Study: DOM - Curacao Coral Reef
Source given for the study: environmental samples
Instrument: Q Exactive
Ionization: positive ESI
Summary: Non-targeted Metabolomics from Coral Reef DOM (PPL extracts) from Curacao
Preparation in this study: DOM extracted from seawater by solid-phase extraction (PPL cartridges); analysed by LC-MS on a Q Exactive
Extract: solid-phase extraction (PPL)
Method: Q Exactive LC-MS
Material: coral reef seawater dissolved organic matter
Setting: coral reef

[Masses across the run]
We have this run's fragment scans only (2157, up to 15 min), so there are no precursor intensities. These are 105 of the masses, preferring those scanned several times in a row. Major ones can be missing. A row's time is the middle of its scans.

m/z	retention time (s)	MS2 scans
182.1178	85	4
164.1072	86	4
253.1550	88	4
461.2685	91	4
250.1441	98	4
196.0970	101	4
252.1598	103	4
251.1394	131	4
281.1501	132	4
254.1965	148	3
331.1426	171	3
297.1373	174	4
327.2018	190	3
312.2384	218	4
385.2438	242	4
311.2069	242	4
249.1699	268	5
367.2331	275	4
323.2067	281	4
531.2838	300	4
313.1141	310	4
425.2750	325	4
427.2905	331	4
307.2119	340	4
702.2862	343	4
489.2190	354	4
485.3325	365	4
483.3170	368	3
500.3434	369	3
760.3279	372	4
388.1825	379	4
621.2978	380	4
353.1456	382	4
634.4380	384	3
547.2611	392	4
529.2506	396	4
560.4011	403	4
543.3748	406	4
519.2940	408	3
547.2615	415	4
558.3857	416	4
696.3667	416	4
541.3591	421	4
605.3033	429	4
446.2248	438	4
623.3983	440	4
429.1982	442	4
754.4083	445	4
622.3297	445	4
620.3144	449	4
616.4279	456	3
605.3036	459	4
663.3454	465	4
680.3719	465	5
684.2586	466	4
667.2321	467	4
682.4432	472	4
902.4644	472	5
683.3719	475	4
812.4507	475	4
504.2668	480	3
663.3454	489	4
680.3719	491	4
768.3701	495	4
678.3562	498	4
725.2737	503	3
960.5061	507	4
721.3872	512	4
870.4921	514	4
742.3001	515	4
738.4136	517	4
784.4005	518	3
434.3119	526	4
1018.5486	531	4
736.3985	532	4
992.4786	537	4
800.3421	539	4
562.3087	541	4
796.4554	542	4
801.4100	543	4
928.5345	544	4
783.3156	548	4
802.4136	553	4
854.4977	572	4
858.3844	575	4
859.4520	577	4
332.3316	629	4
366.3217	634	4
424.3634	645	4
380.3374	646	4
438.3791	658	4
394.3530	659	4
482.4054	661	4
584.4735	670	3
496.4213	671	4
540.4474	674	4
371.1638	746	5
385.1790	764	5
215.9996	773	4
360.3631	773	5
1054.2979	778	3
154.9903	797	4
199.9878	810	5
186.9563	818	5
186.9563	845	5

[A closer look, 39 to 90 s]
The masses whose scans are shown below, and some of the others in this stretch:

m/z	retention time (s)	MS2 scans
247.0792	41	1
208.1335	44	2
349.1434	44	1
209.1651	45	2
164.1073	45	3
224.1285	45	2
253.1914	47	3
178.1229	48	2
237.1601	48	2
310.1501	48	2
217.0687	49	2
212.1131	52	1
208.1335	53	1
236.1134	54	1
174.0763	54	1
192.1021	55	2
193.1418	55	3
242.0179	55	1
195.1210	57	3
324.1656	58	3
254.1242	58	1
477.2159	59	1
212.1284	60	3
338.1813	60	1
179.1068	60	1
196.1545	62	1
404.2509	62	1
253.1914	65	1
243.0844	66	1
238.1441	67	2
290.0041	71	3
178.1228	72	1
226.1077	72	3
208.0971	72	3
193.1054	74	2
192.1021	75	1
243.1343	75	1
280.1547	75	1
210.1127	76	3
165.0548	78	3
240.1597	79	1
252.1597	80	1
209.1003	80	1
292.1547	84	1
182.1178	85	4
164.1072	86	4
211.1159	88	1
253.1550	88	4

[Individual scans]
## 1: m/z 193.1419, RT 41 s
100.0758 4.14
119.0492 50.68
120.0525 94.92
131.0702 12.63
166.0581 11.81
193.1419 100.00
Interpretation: Ion formula C12H18NO+; adduct and structure open. The selected precursor is its M+1 isotope peak.

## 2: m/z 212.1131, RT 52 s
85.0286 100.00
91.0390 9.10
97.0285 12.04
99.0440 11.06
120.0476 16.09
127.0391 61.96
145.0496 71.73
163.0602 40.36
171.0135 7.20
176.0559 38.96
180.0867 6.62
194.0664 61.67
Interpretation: Assigned product ions: 163.0602 C6H11O5+, 145.0496 C6H9O4+, 127.0391 C6H7O3+, 99.0440 C5H7O2+, 97.0285 C5H5O2+, 85.0286 C4H5O2+. [M+NH4]+ of C7H14O6; a weak lead is Methyl beta-galactoside, COC1OC(CO)C(O)C(O)C1O or something close to it. Class: Organooxygen compounds.

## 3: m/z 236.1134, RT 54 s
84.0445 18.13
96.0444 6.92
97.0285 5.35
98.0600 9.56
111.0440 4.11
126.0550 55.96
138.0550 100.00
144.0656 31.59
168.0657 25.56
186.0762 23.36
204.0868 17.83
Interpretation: Assigned product ions: 138.0550 C7H8NO2+, 126.0550 C6H8NO2+. [M+H]+ of C9H17NO6; probably Methyl 2-acetamido-2-deoxy-glucopyranoside, COC1OC(CO)C(O)C(O)C1NC(C)=O or a near isomer. Class: Organooxygen compounds.

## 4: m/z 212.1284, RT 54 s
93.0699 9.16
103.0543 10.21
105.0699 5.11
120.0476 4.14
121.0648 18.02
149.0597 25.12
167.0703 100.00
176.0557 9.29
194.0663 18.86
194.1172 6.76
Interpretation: Assigned ions: 167.0703 C9H11O3+, 149.0597 C9H9O2+, 121.0648 C8H9O+. Ion formula C11H18NO3+; adduct and structure open.

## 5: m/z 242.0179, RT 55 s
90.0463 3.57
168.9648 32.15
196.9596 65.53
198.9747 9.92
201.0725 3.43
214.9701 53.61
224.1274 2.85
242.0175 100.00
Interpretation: Best ion formula, uncertain: C10H13BrNO+.
Ranked candidates for C10H14BrNO2 [M+H-H2O]+: CN(C)Cc1cc(Br)cc(CO)c1O (in silico) 12% | none of these 88%

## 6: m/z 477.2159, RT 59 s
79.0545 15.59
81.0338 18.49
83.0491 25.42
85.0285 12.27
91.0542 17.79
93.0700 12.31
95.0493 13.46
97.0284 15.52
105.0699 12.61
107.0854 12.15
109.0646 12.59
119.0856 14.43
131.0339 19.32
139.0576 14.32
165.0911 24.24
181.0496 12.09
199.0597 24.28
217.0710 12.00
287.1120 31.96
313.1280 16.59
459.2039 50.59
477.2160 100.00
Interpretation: Candidate ion formulas, none certain: C22H37O9S+, score 0.27. Mass differences fit H2O to 459.2039. Low-mass fragments fit 165.0911 C10H13O2+, 131.0339 C5H7O4+, 91.0542 C7H7+, 83.0491 C5H7O+, 81.0338 C5H5O+. Possible markers: 91.0542 (benzyl or tropylium).

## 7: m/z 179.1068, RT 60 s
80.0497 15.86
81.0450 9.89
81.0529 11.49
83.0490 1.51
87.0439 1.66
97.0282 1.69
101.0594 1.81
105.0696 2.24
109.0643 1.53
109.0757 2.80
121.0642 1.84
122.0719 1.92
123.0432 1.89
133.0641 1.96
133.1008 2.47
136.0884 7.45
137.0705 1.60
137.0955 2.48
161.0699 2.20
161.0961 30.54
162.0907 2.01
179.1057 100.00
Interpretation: Ion C11H15O2+, likely [M+H]+ of C11H14O2; structure open.

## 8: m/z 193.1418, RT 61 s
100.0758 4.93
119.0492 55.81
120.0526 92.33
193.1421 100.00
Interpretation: Ion formula C12H18NO+; adduct and structure open. The selected precursor is its M+1 isotope peak.

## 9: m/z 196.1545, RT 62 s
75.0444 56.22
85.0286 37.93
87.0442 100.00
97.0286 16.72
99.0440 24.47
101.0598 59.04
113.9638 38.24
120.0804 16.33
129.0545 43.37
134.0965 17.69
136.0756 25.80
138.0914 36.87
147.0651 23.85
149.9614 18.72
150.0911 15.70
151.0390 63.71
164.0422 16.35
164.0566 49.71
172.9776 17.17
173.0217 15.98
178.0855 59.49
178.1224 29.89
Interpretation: Best ion formula, uncertain: C8H22NO4+. A better scan would help confirm this.

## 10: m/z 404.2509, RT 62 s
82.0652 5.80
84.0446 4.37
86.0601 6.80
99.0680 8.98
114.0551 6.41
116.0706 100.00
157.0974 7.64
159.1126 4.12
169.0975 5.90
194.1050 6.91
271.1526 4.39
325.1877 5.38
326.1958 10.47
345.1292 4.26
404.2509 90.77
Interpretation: Candidate ion formulas, none certain: C17H34N5O6+, score 0.80. The first would be C17H33N5O6 as [M+H]+. Low-mass fragments fit 169.0975 C8H13N2O2+, 157.0974 C7H13N2O2+, 116.0706 C5H10NO2+, 114.0551 C5H8NO2+, 86.0601 C4H8NO+.

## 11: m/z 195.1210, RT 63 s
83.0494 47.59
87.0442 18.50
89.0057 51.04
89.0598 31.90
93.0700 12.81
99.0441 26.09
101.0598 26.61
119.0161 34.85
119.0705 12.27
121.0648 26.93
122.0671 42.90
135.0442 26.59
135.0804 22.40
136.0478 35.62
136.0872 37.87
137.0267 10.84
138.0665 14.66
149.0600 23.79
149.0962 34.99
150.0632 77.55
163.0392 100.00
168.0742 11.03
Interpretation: Best ion formula, uncertain: C11H16NO2+. The selected precursor is its M+1 isotope peak.

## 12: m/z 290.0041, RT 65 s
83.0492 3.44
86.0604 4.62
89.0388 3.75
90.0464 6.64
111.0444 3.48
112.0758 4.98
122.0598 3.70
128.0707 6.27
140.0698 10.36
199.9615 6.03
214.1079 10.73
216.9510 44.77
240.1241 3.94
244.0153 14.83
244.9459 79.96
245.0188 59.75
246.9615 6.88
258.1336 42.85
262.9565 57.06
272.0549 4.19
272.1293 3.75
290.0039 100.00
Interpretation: Mass differences fit C2H7N to 244.9459. Low-mass fragments fit 86.0604 C4H8NO+.

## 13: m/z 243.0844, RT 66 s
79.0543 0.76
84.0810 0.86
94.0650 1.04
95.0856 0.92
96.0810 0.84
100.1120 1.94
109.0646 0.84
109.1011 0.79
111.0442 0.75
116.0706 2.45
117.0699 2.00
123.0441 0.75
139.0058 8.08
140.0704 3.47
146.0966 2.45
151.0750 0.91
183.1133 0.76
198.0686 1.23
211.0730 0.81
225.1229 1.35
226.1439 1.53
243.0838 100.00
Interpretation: Low-mass fragments fit 140.0704 C7H10NO2+, 117.0699 C9H9+, 95.0856 C7H11+, 94.0650 C6H8N+, 84.0810 C5H10N+.

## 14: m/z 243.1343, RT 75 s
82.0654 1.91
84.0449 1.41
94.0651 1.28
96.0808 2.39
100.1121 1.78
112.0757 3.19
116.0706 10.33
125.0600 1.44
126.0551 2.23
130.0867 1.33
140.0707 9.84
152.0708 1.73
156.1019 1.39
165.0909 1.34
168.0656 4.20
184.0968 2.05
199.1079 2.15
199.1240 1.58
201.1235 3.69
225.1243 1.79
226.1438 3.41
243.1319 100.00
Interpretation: Mass differences fit H2O to 225.1243, C2H2O to 201.1235, C3H9NO2 to 152.0708. Low-mass fragments fit 168.0656 C8H10NO3+, 140.0707 C7H10NO2+, 116.0706 C5H10NO2+, 112.0757 C6H10NO+, 96.0808 C6H10N+.

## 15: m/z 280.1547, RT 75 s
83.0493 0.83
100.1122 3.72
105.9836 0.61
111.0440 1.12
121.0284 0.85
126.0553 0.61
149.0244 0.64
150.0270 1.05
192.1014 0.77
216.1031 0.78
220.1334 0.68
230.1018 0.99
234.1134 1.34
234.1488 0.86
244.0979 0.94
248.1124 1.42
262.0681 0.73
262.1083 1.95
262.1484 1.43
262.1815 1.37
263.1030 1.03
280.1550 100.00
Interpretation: Assigned ions: 234.1134 C13H16NO3+, 100.1122 C6H14N+. Ion formula C15H22NO4+; adduct and structure open.

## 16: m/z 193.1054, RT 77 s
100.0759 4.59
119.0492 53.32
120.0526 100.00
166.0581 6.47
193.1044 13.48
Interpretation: Ion formula C11H14NO2+; adduct and structure open. The selected precursor is its M+1 isotope peak.

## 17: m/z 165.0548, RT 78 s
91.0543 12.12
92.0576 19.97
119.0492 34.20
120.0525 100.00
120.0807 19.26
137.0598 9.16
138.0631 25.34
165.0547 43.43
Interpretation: Mass differences fit CH2O2 to 119.0492, C2H2O3 to 91.0543. Low-mass fragments fit 137.0598 C8H9O2+, 91.0543 C7H7+.

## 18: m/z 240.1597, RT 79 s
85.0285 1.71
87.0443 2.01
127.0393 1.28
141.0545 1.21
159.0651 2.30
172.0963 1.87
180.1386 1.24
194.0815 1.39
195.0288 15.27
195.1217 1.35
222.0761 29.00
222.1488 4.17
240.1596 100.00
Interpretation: Best ion formula, uncertain: C13H22NO3+. A better scan would help confirm this.

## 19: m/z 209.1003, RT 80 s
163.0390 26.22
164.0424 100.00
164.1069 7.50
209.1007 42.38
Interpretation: Ion formula C11H14NO3+; adduct and structure open. The selected precursor is its M+1 isotope peak.

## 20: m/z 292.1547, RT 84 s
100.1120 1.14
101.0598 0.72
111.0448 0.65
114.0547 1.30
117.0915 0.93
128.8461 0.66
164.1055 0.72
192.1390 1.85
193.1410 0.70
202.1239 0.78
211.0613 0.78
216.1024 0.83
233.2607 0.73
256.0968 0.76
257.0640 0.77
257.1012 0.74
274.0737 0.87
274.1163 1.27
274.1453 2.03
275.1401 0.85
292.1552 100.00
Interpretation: Assigned product ions: 216.1024 C13H14NO2+, 192.1390 C12H18NO+, 117.0915 C6H13O2+, 114.0547 C5H8NO2+, 101.0598 C5H9O2+, 100.1120 C6H14N+. Best ion formula, uncertain: C16H22NO4+.

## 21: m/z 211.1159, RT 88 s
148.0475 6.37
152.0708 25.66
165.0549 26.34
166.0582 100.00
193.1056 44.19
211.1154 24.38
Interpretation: Ion formula C11H16NO3+; adduct and structure open. The selected precursor is its M+1 isotope peak.

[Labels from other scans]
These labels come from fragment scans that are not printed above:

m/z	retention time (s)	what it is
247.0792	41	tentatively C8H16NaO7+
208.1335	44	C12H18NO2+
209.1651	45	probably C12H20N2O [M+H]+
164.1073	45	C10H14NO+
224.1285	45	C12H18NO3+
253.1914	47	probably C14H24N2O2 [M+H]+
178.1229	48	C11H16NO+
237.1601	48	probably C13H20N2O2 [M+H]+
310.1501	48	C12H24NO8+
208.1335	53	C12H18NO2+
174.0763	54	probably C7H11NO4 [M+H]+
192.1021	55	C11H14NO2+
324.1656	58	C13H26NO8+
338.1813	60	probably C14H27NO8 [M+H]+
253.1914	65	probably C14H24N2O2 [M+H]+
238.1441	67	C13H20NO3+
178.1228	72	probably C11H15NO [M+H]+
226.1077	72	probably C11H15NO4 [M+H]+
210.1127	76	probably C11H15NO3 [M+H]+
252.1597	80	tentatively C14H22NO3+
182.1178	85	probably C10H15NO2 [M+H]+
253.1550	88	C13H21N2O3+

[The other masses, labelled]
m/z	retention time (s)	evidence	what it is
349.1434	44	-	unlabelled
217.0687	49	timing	probably [M+Na]+ of the molecule that gives 212.1131 (tentatively Methyl beta-galactoside or an isomer)
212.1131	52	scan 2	tentatively Methyl beta-galactoside or an isomer, C7H14O6 [M+NH4]+
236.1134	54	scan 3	likely Methyl 2-acetamido-2-deoxy-glucopyranoside or an isomer, C9H17NO6 [M+H]+
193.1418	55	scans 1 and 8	perhaps an isotope peak of C12H18NO+
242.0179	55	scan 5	tentatively C10H13BrNO+
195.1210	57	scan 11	perhaps an isotope peak of C11H16NO2+
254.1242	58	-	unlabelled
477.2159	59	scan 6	unlabelled
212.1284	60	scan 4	C11H18NO3+
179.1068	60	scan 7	probably C11H14O2 [M+H]+
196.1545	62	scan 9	tentatively C8H22NO4+
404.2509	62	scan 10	unlabelled
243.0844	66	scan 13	unlabelled
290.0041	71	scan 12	unlabelled
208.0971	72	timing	probably [M+H-H2O]+ of the molecule that gives 226.1077 (C11H15NO4)
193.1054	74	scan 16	perhaps an isotope peak of C11H14NO2+
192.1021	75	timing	probably [M+H-H2O]+ of the molecule that gives 210.1127 (C11H15NO3)
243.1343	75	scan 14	unlabelled
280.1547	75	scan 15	probably C15H22NO4+
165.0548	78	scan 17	unlabelled
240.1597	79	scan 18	tentatively C13H22NO3+
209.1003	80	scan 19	perhaps an isotope peak of C11H14NO3+
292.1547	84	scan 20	tentatively C16H22NO4+
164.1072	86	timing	probably [M+H-H2O]+ of the molecule that gives 182.1178 (C10H15NO2)
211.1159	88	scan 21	perhaps an isotope peak of C11H16NO3+

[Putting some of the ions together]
- At 52 s, 2 masses probably come from one molecule, tentatively Methyl beta-galactoside or an isomer (C7H14O6): 212.1131 [M+NH4]+ and 217.0687 [M+Na]+.
- At 72 s, 2 masses probably come from one molecule, C11H15NO4: 226.1077 [M+H]+ and 208.0971 [M+H-H2O]+.
- At 76 s, 2 masses probably come from one molecule, C11H15NO3: 210.1127 [M+H]+ and 192.1021 [M+H-H2O]+.
- At 85 s, 2 masses probably come from one molecule, C10H15NO2: 182.1178 [M+H]+ and 164.1072 [M+H-H2O]+.